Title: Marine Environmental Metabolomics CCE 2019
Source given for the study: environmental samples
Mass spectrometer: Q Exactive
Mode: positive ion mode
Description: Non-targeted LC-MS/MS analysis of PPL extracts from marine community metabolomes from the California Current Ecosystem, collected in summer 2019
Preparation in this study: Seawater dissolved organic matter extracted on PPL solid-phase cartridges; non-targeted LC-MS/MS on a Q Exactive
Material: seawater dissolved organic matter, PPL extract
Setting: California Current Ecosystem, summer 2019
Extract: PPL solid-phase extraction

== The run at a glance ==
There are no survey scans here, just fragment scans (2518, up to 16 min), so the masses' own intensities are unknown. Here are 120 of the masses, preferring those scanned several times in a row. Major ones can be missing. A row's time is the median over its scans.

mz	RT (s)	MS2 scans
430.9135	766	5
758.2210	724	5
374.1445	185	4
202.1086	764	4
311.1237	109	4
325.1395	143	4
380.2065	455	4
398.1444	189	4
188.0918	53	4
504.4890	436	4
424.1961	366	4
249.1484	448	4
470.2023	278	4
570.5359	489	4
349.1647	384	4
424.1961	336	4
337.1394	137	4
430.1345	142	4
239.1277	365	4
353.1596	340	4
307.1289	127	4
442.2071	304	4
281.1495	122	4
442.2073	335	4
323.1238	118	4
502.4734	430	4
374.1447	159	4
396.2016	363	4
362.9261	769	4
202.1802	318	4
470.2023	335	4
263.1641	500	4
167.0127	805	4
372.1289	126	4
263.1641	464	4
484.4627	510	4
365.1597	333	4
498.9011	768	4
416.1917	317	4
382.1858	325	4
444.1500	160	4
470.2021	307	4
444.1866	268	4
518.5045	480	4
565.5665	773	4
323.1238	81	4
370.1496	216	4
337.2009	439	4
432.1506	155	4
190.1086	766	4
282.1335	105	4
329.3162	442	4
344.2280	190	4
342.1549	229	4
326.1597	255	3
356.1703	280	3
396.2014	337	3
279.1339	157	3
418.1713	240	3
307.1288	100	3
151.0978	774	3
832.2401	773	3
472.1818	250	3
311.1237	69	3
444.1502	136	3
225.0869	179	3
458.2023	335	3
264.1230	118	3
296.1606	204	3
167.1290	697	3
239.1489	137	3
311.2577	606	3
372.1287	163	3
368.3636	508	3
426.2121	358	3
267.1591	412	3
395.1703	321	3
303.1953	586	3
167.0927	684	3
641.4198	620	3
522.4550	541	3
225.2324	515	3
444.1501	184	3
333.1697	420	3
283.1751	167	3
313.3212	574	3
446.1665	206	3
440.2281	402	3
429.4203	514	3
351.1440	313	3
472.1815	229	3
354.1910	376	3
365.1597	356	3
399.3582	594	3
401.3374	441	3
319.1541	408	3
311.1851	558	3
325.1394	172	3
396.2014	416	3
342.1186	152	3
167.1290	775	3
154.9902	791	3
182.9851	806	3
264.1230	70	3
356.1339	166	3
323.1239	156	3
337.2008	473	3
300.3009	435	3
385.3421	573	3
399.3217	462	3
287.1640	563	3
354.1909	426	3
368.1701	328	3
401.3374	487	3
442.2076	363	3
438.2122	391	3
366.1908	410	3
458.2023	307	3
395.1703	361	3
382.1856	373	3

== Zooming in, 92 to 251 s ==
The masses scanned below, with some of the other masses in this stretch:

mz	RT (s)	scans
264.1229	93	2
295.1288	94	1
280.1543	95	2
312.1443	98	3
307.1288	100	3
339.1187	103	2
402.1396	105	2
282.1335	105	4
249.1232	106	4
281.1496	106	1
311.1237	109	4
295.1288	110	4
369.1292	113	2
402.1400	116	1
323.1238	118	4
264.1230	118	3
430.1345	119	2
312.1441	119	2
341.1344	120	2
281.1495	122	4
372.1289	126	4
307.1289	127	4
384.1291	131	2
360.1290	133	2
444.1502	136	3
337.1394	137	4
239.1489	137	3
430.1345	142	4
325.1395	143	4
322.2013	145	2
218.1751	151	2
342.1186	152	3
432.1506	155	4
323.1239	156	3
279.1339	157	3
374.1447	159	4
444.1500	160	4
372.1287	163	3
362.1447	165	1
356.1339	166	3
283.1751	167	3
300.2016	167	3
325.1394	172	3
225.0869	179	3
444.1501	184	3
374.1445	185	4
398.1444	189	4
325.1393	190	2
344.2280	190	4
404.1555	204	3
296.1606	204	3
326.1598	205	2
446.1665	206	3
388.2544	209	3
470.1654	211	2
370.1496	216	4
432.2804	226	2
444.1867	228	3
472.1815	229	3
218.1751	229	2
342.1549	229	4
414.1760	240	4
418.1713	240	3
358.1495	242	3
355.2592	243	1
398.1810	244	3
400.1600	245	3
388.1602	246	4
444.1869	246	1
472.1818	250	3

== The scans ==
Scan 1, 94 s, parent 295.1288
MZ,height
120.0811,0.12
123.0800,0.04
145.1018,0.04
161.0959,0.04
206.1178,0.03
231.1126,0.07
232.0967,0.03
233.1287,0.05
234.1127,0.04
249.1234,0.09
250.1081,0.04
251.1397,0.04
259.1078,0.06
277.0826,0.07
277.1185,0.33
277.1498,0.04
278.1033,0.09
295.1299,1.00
The ion is C14H19N2O5+. (p = 1.00).
Fragment ions: 120.0811: C8H10N+ | 123.0800: C8H11O+ | 161.0959: C11H13O+ | 206.1178: C12H16NO2+ (loss of C2H3NO3) | 231.1126: C13H15N2O2+ (loss of CH2O2 + H2O) | 232.0967: C13H14NO3+ (loss of CH5NO2) | 233.1287: C13H17N2O2+ (loss of CH2O3) | 234.1127: C13H16NO3+ (loss of CH3NO2) | 249.1234: C13H17N2O3+ (loss of CH2O2) | 250.1081: C13H16NO4+ (loss of CH3NO) | 251.1397: C13H19N2O3+ (loss of CO2) | 259.1078: C14H15N2O3+ (loss of 2 H2O) | 277.1185: C14H17N2O4+ (loss of H2O) | 278.1033: C14H16NO5+ (loss of NH3) | 295.1299: precursor

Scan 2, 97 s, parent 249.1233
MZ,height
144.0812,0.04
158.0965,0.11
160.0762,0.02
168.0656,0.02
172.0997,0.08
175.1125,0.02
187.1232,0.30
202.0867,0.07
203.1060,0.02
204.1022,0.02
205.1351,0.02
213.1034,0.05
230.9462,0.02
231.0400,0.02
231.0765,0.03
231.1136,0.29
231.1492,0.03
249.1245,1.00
The ion is C13H17N2O3+. (p = 1.00).
Fragment ions: 144.0812: C10H10N+ | 158.0965: C11H12N+ (loss of C2H5NO3) | 160.0762: C10H10NO+ (loss of C3H7NO2) | 168.0656: C8H10NO3+ (loss of C5H7N) | 172.0997: C11H12N2+• | 175.1125: C12H15O+ (loss of CH2N2O2) | 187.1232: C12H15N2+ (loss of CH2O3) | 202.0867: C12H12NO2+ (loss of CH5NO) | 204.1022: C12H14NO2+ (loss of CH3NO) | 205.1351: C12H17N2O+ (loss of CO2) | 213.1034: C13H13N2O+ (loss of 2 H2O) | 231.1136: C13H15N2O2+ (loss of H2O) | 249.1245: precursor

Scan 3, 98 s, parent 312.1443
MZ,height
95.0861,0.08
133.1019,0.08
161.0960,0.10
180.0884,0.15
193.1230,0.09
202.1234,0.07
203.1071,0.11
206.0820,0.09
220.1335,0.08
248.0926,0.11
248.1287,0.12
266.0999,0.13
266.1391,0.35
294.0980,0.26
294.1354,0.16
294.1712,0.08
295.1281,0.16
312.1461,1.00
C15H22NO6+; most likely C15H21NO6 as [M+H]+. No structure assigned. (p = 0.94).
Candidates for C15H21NO6 [M+H]+, with the chance of each: Domoic acid, CC(=CC=CC(C)C(=O)O)C1CNC(C(=O)O)C1CC(=O)O 11% | other 89%
Fragment ions: 95.0861: C7H11+ | 161.0960: C11H13O+ | 193.1230: C12H17O2+ | 202.1234: C13H16NO+ | 203.1071: C13H15O2+ | 206.0820: C11H12NO3+ | 220.1335: C13H18NO2+ (loss of C2H4O4) | 248.0926: C13H14NO4+ | 248.1287: C14H18NO3+ (loss of CH2O2 + H2O) | 266.1391: C14H20NO4+ (loss of CH2O2) | 294.1354: C15H20NO5+ (loss of H2O) | 312.1461: precursor

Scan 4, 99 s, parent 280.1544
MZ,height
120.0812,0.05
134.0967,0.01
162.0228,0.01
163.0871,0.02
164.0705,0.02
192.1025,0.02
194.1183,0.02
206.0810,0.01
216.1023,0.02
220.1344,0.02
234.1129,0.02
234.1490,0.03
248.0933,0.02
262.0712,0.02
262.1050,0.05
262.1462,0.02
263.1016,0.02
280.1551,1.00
The ion is C15H22NO4+. (p = 1.00).
Fragment ions: 120.0812: C8H10N+ | 134.0967: C9H12N+ | 164.0705: C9H10NO2+ | 192.1025: C11H14NO2+ (loss of C4H8O2) | 194.1183: C11H16NO2+ (loss of C4H6O2) | 206.0810: C11H12NO3+ (loss of C4H10O) | 216.1023: C13H14NO2+ | 220.1344: C13H18NO2+ (loss of C2H4O2) | 234.1129: C13H16NO3+ (loss of C2H6O) | 234.1490: C14H20NO2+ (loss of CH2O2) | 280.1551: precursor

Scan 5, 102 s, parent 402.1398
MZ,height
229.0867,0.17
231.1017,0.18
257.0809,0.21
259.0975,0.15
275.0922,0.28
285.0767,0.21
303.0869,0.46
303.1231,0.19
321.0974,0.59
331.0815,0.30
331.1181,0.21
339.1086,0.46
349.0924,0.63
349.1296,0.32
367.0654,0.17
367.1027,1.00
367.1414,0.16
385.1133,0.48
C17H24NO10+; most likely C17H20O10 as [M+NH4]+. No structure assigned. (p = 0.98).
Fragment ions: 229.0867: C14H13O3+ | 231.1017: C14H15O3+ | 257.0809: C15H13O4+ | 259.0975: C15H15O4+ | 275.0922: C15H15O5+ | 285.0767: C16H13O5+ | 303.0869: C16H15O6+ | 321.0974: C16H17O7+ | 331.0815: C17H15O7+ | 339.1086: C16H19O8+ (loss of CH5NO2) | 349.0924: C17H17O8+ (loss of 2 H2O + NH3) | 367.1027: C17H19O9+ (loss of H2O + NH3) | 385.1133: C17H21O10+ (loss of NH3)

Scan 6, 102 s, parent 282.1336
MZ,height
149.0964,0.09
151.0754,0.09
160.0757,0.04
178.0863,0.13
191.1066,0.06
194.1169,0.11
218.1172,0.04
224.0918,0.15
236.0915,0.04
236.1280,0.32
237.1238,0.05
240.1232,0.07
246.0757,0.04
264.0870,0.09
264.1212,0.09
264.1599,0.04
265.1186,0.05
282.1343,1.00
C14H20NO5+; most likely C14H19NO5 as [M+H]+. No structure assigned. (p = 0.91).
Candidates for C14H19NO5 [M+H]+, with the chance of each: CC(=O)C=CC=C(C)C1CNC(C(=O)O)C1CC(=O)O (in silico) 22% | other 78%
Fragment ions: 149.0964: C10H13O+ | 151.0754: C9H11O2+ | 160.0757: C10H10NO+ | 178.0863: C10H12NO2+ | 191.1066: C12H15O2+ (loss of C2H5NO3) | 224.0918: C11H14NO4+ (loss of C3H6O) | 236.0915: C12H14NO4+ (loss of C2H6O) | 236.1280: C13H18NO3+ (loss of CH2O2) | 240.1232: C12H18NO4+ (loss of C2H2O) | 282.1343: precursor

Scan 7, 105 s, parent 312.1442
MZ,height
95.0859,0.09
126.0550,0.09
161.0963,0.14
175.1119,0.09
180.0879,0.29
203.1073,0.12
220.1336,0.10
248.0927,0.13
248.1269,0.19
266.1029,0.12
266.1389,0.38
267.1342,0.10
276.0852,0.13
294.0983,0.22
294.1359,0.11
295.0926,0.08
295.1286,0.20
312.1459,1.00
C15H22NO6+; most likely C15H21NO6 as [M+H]+. No structure assigned. (p = 0.95).
Candidates for C15H21NO6 [M+H]+, with the chance of each: Domoic acid, CC(=CC=CC(C)C(=O)O)C1CNC(C(=O)O)C1CC(=O)O 11% | other 89%
Fragment ions: 95.0859: C7H11+ | 126.0550: C6H8NO2+ | 161.0963: C11H13O+ | 175.1119: C12H15O+ | 180.0879: C6H14NO5+ | 203.1073: C13H15O2+ | 220.1336: C13H18NO2+ (loss of C2H4O4) | 248.0927: C13H14NO4+ | 266.1029: C13H16NO5+ (loss of C2H6O) | 266.1389: C14H20NO4+ (loss of CH2O2) | 312.1459: precursor

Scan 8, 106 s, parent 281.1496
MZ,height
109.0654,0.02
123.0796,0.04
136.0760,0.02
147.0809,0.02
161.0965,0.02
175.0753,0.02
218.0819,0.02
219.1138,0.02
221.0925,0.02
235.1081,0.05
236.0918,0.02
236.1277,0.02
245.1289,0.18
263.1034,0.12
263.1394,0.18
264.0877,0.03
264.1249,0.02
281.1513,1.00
The ion is C14H21N2O4+. (p = 0.95).
Fragment ions: 109.0654: C7H9O+ | 136.0760: C8H10NO+ | 147.0809: C10H11O+ | 161.0965: C11H13O+ | 175.0753: C11H11O2+ | 218.0819: C12H12NO3+ | 219.1138: C12H15N2O2+ (loss of C2H6O2) | 221.0925: C11H13N2O3+ (loss of C3H8O) | 235.1081: C12H15N2O3+ (loss of C2H6O) | 236.0918: C12H14NO4+ (loss of C2H7N) | 245.1289: C14H17N2O2+ (loss of 2 H2O) | 263.1394: C14H19N2O3+ (loss of H2O) | 281.1513: precursor

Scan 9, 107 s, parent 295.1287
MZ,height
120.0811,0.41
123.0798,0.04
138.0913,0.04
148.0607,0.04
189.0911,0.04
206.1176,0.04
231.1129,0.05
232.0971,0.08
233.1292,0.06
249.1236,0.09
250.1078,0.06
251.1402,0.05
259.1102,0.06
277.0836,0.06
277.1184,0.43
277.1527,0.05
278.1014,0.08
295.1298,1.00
The ion is C14H19N2O5+. (p = 1.00).
Fragment ions: 120.0811: C8H10N+ | 138.0913: C8H12NO+ | 148.0607: C5H10NO4+ | 189.0911: C12H13O2+ | 206.1176: C12H16NO2+ (loss of C2H3NO3) | 231.1129: C13H15N2O2+ (loss of CH2O2 + H2O) | 232.0971: C13H14NO3+ (loss of CH5NO2) | 233.1292: C13H17N2O2+ (loss of CH2O3) | 249.1236: C13H17N2O3+ (loss of CH2O2) | 250.1078: C13H16NO4+ (loss of CH3NO) | 251.1402: C13H19N2O3+ (loss of CO2) | 277.1184: C14H17N2O4+ (loss of H2O) | 295.1298: precursor

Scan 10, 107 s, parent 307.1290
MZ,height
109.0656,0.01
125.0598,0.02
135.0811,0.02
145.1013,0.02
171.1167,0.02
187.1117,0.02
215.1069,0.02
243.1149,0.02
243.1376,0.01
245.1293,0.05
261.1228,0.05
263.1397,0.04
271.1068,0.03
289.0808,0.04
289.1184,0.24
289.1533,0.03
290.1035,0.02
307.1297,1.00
The ion is C15H19N2O5+. (p = 1.00).
Fragment ions: 109.0656: C7H9O+ | 125.0598: C7H9O2+ | 135.0811: C9H11O+ | 171.1167: C13H15+ | 187.1117: C13H15O+ | 215.1069: C14H15O2+ (loss of CH4N2O3) | 245.1293: C14H17N2O2+ (loss of CH2O3) | 263.1397: C14H19N2O3+ (loss of CO2) | 289.1184: C15H17N2O4+ (loss of H2O) | 290.1035: C15H16NO5+ (loss of NH3) | 307.1297: precursor

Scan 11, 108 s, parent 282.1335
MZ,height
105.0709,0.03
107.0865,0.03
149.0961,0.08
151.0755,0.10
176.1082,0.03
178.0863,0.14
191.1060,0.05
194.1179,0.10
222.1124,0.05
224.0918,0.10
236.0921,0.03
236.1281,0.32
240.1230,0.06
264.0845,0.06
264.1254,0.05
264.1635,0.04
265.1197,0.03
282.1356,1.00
C14H20NO5+; most likely C14H19NO5 as [M+H]+. No structure assigned. (p = 0.93). Class: Carboxylic acids and derivatives.
Candidates for C14H19NO5 [M+H]+, with the chance of each: CC(=O)C=CC=C(C)C1CNC(C(=O)O)C1CC(=O)O (in silico) 22% | other 78%
Fragment ions: 105.0709: C8H9+ | 107.0865: C8H11+ | 149.0961: C10H13O+ | 151.0755: C9H11O2+ | 176.1082: C11H14NO+ | 178.0863: C10H12NO2+ | 194.1179: C11H16NO2+ (loss of C3H4O3) | 222.1124: C12H16NO3+ (loss of C2H4O2) | 224.0918: C11H14NO4+ (loss of C3H6O) | 236.0921: C12H14NO4+ (loss of C2H6O) | 236.1281: C13H18NO3+ (loss of CH2O2) | 240.1230: C12H18NO4+ (loss of C2H2O) | 282.1356: precursor

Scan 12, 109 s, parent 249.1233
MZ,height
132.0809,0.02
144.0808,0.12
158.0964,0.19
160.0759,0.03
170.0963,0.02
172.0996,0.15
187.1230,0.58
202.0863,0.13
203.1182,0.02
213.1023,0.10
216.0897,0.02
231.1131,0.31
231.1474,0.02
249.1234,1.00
C13H17N2O3+; most likely C13H16N2O3 as [M+H]+. No structure assigned. (p = 0.91).
Fragment ions: 144.0808: C10H10N+ | 158.0964: C11H12N+ (loss of C2H5NO3) | 160.0759: C10H10NO+ (loss of C3H7NO2) | 170.0963: C12H12N+ (loss of CH5NO3) | 172.0996: C11H12N2+• | 187.1230: C12H15N2+ (loss of CH2O3) | 202.0863: C12H12NO2+ (loss of CH5NO) | 213.1023: C13H13N2O+ (loss of 2 H2O) | 231.1131: C13H15N2O2+ (loss of H2O) | 249.1234: precursor

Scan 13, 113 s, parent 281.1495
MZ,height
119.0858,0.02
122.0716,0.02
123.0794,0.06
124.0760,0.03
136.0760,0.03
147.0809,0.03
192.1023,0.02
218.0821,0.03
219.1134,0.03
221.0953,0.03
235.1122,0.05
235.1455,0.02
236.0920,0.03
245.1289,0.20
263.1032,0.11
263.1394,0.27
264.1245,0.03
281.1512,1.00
The ion is C14H21N2O4+. (p = 0.95).
Fragment ions: 119.0858: C9H11+ | 124.0760: C7H10NO+ | 136.0760: C8H10NO+ | 147.0809: C10H11O+ | 192.1023: C11H14NO2+ (loss of C3H7NO2) | 218.0821: C12H12NO3+ | 219.1134: C12H15N2O2+ (loss of C2H6O2) | 235.1455: C13H19N2O2+ (loss of CH2O2) | 236.0920: C12H14NO4+ (loss of C2H7N) | 245.1289: C14H17N2O2+ (loss of 2 H2O) | 263.1394: C14H19N2O3+ (loss of H2O) | 264.1245: C14H18NO4+ (loss of NH3) | 281.1512: precursor

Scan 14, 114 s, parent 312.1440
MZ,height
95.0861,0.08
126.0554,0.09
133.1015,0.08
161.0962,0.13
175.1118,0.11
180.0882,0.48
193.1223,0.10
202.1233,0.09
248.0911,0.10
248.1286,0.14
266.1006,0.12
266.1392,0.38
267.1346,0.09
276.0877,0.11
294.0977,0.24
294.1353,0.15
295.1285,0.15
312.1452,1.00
C15H22NO6+; most likely C15H21NO6 as [M+H]+. No structure assigned. (p = 0.94).
Candidates for C15H21NO6 [M+H]+, with the chance of each: Domoic acid, CC(=CC=CC(C)C(=O)O)C1CNC(C(=O)O)C1CC(=O)O 11% | other 89%
Fragment ions: 95.0861: C7H11+ | 126.0554: C6H8NO2+ | 161.0962: C11H13O+ | 175.1118: C12H15O+ | 180.0882: C6H14NO5+ | 193.1223: C12H17O2+ | 202.1233: C13H16NO+ | 248.1286: C14H18NO3+ (loss of CH2O2 + H2O) | 266.1392: C14H20NO4+ (loss of CH2O2) | 294.1353: C15H20NO5+ (loss of H2O) | 312.1452: precursor

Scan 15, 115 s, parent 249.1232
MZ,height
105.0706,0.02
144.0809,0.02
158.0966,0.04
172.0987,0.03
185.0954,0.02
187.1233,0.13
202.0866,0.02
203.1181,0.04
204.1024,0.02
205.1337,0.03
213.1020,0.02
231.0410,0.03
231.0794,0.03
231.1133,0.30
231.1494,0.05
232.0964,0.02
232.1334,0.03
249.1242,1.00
The ion is C13H17N2O3+. (p = 1.00).
Fragment ions: 105.0706: C8H9+ | 144.0809: C10H10N+ | 158.0966: C11H12N+ (loss of C2H5NO3) | 187.1233: C12H15N2+ (loss of CH2O3) | 202.0866: C12H12NO2+ (loss of CH5NO) | 203.1181: C12H15N2O+ (loss of CH2O2) | 204.1024: C12H14NO2+ (loss of CH3NO) | 205.1337: C12H17N2O+ (loss of CO2) | 213.1020: C13H13N2O+ (loss of 2 H2O) | 231.1133: C13H15N2O2+ (loss of H2O) | 249.1242: precursor

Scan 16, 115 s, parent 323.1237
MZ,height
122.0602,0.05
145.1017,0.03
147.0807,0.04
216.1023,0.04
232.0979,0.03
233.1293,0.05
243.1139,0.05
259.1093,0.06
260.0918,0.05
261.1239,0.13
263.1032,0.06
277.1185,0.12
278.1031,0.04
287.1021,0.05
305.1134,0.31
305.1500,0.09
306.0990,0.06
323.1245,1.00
The ion is C15H19N2O6+. (p = 0.99).
Fragment ions: 122.0602: C7H8NO+ | 147.0807: C10H11O+ | 216.1023: C13H14NO2+ | 232.0979: C13H14NO3+ (loss of C2H5NO3) | 233.1293: C13H17N2O2+ (loss of C2H2O4) | 243.1139: C14H15N2O2+ (loss of CH4O4) | 259.1093: C14H15N2O3+ (loss of CH2O2 + H2O) | 260.0918: C14H14NO4+ (loss of CH5NO2) | 261.1239: C14H17N2O3+ (loss of CH2O3) | 263.1032: C13H15N2O4+ (loss of C2H4O2) | 277.1185: C14H17N2O4+ (loss of CH2O2) | 278.1031: C14H16NO5+ (loss of CH3NO) | 305.1134: C15H17N2O5+ (loss of H2O) | 306.0990: C15H16NO6+ (loss of NH3) | 323.1245: precursor

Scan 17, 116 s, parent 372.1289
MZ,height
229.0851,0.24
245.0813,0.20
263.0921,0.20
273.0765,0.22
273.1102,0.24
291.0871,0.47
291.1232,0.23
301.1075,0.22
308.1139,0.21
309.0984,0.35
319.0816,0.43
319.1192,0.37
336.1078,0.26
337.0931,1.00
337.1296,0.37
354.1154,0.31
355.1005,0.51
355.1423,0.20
The ion is C16H22NO9+. (p = 1.00).
Fragment ions: 245.0813: C14H13O4+ | 263.0921: C14H15O5+ | 273.0765: C15H13O5+ | 291.0871: C15H15O6+ | 308.1139: C15H18NO6+ (loss of CH2O2 + H2O) | 309.0984: C15H17O7+ (loss of CH5NO2) | 319.0816: C16H15O7+ (loss of 2 H2O + NH3) | 337.0931: C16H17O8+ (loss of H2O + NH3)

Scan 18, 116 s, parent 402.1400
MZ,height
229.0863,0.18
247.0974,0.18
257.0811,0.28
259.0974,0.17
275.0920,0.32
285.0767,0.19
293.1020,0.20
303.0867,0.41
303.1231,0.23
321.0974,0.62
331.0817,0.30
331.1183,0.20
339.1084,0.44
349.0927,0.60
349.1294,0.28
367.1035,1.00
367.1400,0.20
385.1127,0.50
C17H24NO10+; most likely C17H20O10 as [M+NH4]+. No structure assigned. (p = 0.93).
Fragment ions: 229.0863: C14H13O3+ | 247.0974: C14H15O4+ | 257.0811: C15H13O4+ | 259.0974: C15H15O4+ | 275.0920: C15H15O5+ | 285.0767: C16H13O5+ | 293.1020: C15H17O6+ | 303.0867: C16H15O6+ | 321.0974: C16H17O7+ | 331.0817: C17H15O7+ | 339.1084: C16H19O8+ (loss of CH5NO2) | 349.0927: C17H17O8+ (loss of 2 H2O + NH3) | 367.1035: C17H19O9+ (loss of H2O + NH3)

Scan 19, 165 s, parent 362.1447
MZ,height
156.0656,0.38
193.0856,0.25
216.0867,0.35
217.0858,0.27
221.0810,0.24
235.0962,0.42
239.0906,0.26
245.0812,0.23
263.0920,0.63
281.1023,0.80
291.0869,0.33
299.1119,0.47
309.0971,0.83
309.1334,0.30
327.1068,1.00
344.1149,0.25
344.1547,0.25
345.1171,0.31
The ion is C15H24NO9+. (p = 0.99).
Fragment ions: 156.0656: C7H10NO3+ | 193.0856: C11H13O3+ | 216.0867: C9H14NO5+ | 217.0858: C13H13O3+ | 221.0810: C12H13O4+ | 245.0812: C14H13O4+ | 263.0920: C14H15O5+ | 281.1023: C14H17O6+ | 291.0869: C15H15O6+ | 309.0971: C15H17O7+ (loss of 2 H2O + NH3)

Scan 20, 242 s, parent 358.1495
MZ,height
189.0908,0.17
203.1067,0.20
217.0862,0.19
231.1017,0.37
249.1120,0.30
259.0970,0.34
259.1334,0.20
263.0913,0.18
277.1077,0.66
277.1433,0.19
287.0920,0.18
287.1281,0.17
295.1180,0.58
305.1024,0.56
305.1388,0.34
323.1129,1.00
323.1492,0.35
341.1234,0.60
C16H24NO8+; most likely C16H20O8 as [M+NH4]+. No structure assigned. (p = 0.96).
Fragment ions: 189.0908: C12H13O2+ | 203.1067: C13H15O2+ | 217.0862: C13H13O3+ | 231.1017: C14H15O3+ | 249.1120: C14H17O4+ | 259.0970: C15H15O4+ | 263.0913: C14H15O5+ | 277.1077: C15H17O5+ | 287.0920: C16H15O5+ | 295.1180: C15H19O6+ (loss of CH5NO2) | 305.1024: C16H17O6+ (loss of 2 H2O + NH3) | 323.1129: C16H19O7+ (loss of H2O + NH3) | 341.1234: C16H21O8+ (loss of NH3)

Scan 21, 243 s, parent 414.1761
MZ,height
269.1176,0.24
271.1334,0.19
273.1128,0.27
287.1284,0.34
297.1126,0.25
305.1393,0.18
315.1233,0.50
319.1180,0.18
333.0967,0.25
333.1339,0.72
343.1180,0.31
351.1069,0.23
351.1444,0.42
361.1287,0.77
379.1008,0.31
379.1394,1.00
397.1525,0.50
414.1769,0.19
C19H28NO9+; most likely C19H24O9 as [M+NH4]+. No structure assigned. (p = 0.98).
Fragment ions: 269.1176: C17H17O3+ | 271.1334: C17H19O3+ | 273.1128: C16H17O4+ | 287.1284: C17H19O4+ | 297.1126: C18H17O4+ | 305.1393: C17H21O5+ | 315.1233: C18H19O5+ | 319.1180: C17H19O6+ | 333.1339: C18H21O6+ | 343.1180: C19H19O6+ | 351.1444: C18H23O7+ (loss of CH5NO2) | 361.1287: C19H21O7+ (loss of 2 H2O + NH3) | 379.1394: C19H23O8+ (loss of H2O + NH3) | 414.1769: precursor

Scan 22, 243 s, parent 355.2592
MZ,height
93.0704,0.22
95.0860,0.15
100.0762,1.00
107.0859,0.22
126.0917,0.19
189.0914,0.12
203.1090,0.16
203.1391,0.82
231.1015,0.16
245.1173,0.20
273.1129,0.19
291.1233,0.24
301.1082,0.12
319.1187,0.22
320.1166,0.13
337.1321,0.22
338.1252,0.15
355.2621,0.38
C19H35N2O4+; most likely C19H34N2O4 as [M+H]+. No structure assigned. (p = 0.75).
Fragment ions: 93.0704: C7H9+ | 95.0860: C7H11+ | 100.0762: C5H10NO+ | 107.0859: C8H11+ | 126.0917: C7H12NO+ | 189.0914: C12H13O2+ | 203.1391: C9H19N2O3+ | 355.2621: precursor

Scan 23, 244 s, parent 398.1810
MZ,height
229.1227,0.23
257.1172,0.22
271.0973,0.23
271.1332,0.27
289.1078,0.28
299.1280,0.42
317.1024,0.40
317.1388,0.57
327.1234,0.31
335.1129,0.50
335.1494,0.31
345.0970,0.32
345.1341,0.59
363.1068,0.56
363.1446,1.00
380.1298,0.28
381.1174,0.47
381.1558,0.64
C19H28NO8+; most likely C19H24O8 as [M+NH4]+. No structure assigned. (p = 0.98).
Fragment ions: 229.1227: C15H17O2+ | 257.1172: C16H17O3+ | 271.0973: C16H15O4+ | 271.1332: C17H19O3+ | 289.1078: C16H17O5+ | 299.1280: C18H19O4+ | 317.1024: C17H17O6+ | 317.1388: C18H21O5+ | 327.1234: C19H19O5+ | 335.1129: C17H19O7+ | 335.1494: C18H23O6+ (loss of CH5NO2) | 345.1341: C19H21O6+ (loss of 2 H2O + NH3) | 363.1446: C19H23O7+ (loss of H2O + NH3) | 381.1558: C19H25O8+ (loss of NH3)

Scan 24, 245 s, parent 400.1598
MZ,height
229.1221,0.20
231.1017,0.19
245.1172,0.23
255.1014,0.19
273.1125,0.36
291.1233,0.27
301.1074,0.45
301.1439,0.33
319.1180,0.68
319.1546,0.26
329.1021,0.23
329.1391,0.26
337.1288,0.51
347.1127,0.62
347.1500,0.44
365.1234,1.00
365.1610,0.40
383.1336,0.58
C18H26NO9+; most likely C18H22O9 as [M+NH4]+. No structure assigned. (p = 0.99).
Fragment ions: 229.1221: C15H17O2+ | 231.1017: C14H15O3+ | 245.1172: C15H17O3+ | 255.1014: C16H15O3+ | 273.1125: C16H17O4+ | 291.1233: C16H19O5+ | 301.1074: C17H17O5+ | 319.1180: C17H19O6+ | 329.1021: C18H17O6+ | 337.1288: C17H21O7+ (loss of CH5NO2) | 347.1127: C18H19O7+ (loss of 2 H2O + NH3) | 365.1234: C18H21O8+ (loss of H2O + NH3)

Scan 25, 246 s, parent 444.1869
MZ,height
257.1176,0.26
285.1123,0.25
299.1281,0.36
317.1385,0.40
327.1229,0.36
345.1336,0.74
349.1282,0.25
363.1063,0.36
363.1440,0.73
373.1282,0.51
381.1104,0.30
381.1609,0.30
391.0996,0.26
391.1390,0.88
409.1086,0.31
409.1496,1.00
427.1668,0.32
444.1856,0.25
C20H30NO10+; most likely C20H26O10 as [M+NH4]+. No structure assigned. (p = 0.97).
Fragment ions: 285.1123: C17H17O4+ | 299.1281: C18H19O4+ | 317.1385: C18H21O5+ | 327.1229: C19H19O5+ | 345.1336: C19H21O6+ | 349.1282: C18H21O7+ | 363.1440: C19H23O7+ | 373.1282: C20H21O7+ | 391.1390: C20H23O8+ (loss of 2 H2O + NH3) | 409.1496: C20H25O9+ (loss of H2O + NH3) | 444.1856: precursor

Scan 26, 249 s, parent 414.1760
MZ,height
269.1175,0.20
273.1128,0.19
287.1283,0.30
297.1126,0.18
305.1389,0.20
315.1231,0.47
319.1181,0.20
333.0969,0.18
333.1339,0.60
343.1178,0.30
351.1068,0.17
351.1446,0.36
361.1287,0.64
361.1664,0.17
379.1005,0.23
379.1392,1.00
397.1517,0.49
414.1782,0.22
C19H28NO9+; most likely C19H24O9 as [M+NH4]+. No structure assigned. (p = 0.98).
Fragment ions: 269.1175: C17H17O3+ | 273.1128: C16H17O4+ | 287.1283: C17H19O4+ | 297.1126: C18H17O4+ | 305.1389: C17H21O5+ | 315.1231: C18H19O5+ | 319.1181: C17H19O6+ | 333.1339: C18H21O6+ | 343.1178: C19H19O6+ | 351.1446: C18H23O7+ (loss of CH5NO2) | 361.1287: C19H21O7+ (loss of 2 H2O + NH3) | 379.1392: C19H23O8+ (loss of H2O + NH3) | 397.1517: C19H25O9+ (loss of NH3) | 414.1782: precursor

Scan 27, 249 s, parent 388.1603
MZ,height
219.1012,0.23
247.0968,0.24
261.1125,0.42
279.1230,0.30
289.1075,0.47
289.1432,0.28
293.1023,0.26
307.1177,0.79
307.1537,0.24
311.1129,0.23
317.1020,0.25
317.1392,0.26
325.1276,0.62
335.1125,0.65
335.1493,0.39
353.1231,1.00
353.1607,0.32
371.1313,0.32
C17H26NO9+; most likely C17H22O9 as [M+NH4]+. No structure assigned. (p = 0.98). Class: Prenol lipids.
Fragment ions: 247.0968: C14H15O4+ | 261.1125: C15H17O4+ | 279.1230: C15H19O5+ | 289.1075: C16H17O5+ | 293.1023: C15H17O6+ | 307.1177: C16H19O6+ | 311.1129: C15H19O7+ (loss of C2H7NO2) | 353.1231: C17H21O8+ (loss of H2O + NH3)

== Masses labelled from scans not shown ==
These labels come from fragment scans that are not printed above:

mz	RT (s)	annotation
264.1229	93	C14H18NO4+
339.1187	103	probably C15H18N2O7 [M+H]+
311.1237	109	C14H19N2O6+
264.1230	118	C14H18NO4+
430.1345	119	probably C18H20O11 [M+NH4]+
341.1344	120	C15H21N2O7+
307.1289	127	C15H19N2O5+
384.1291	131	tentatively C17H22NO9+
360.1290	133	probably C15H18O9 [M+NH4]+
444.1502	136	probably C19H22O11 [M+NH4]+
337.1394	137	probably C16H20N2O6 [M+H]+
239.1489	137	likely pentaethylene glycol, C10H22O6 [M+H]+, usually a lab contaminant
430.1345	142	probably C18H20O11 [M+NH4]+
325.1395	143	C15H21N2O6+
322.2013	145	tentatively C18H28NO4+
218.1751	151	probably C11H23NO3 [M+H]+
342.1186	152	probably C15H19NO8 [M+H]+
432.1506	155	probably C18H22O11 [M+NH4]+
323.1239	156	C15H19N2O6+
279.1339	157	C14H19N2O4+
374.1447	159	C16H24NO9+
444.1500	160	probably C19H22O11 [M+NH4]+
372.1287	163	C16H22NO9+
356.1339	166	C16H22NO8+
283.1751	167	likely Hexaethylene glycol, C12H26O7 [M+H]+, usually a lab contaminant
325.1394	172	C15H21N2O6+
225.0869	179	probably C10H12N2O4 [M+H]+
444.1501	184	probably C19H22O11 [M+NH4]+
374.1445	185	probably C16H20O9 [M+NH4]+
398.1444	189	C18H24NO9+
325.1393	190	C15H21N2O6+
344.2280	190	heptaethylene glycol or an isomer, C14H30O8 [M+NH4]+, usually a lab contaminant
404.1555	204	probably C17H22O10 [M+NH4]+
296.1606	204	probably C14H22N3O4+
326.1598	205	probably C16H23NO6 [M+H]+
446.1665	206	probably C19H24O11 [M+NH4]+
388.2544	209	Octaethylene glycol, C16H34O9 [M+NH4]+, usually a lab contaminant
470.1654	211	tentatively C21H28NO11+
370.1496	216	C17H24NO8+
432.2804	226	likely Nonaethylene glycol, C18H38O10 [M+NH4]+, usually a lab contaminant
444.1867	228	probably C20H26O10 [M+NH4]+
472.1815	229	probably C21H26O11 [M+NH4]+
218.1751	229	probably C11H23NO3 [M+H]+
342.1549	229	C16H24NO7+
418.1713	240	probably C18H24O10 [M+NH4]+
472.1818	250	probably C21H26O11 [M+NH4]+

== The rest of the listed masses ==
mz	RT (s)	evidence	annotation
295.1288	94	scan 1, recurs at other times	C14H19N2O5+ (perhaps background, or a peak's tail)
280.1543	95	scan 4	C15H22NO4+
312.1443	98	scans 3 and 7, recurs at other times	probably C15H21NO6 [M+H]+ (perhaps background, or a peak's tail)
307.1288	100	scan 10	C15H19N2O5+
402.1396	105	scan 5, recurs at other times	probably C17H20O10 [M+NH4]+ (perhaps background, or a peak's tail)
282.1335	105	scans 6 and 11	probably C14H19NO5 [M+H]+
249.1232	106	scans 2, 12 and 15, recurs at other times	probably C13H16N2O3 [M+H]+ (perhaps background, or a peak's tail)
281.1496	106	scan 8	C14H21N2O4+
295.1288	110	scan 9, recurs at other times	C14H19N2O5+ (perhaps background, or a peak's tail)
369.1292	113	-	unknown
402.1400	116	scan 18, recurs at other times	probably C17H20O10 [M+NH4]+ (perhaps background, or a peak's tail)
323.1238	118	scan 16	C15H19N2O6+
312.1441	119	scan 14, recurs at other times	probably C15H21NO6 [M+H]+ (perhaps background, or a peak's tail)
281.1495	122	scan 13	C14H21N2O4+
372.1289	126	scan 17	C16H22NO9+
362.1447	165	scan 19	C15H24NO9+
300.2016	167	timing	probably [M+NH4]+ of the molecule that gives 283.1751 (likely Hexaethylene glycol), usually a lab contaminant
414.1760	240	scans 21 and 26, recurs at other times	probably C19H24O9 [M+NH4]+ (perhaps background, or a peak's tail)
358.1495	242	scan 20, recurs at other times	probably C16H20O8 [M+NH4]+ (perhaps background, or a peak's tail)
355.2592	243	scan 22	probably C19H34N2O4 [M+H]+
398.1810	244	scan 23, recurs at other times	probably C19H24O8 [M+NH4]+ (perhaps background, or a peak's tail)
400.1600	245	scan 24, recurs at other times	probably C18H22O9 [M+NH4]+ (perhaps background, or a peak's tail)
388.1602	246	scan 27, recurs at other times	probably C17H22O9 [M+NH4]+ (perhaps background, or a peak's tail)
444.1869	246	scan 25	probably C20H26O10 [M+NH4]+

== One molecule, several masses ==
- At 167 s, 2 masses probably come from one molecule, likely Hexaethylene glycol (C12H26O7), usually a lab contaminant: 283.1751 [M+H]+ and 300.2016 [M+NH4]+.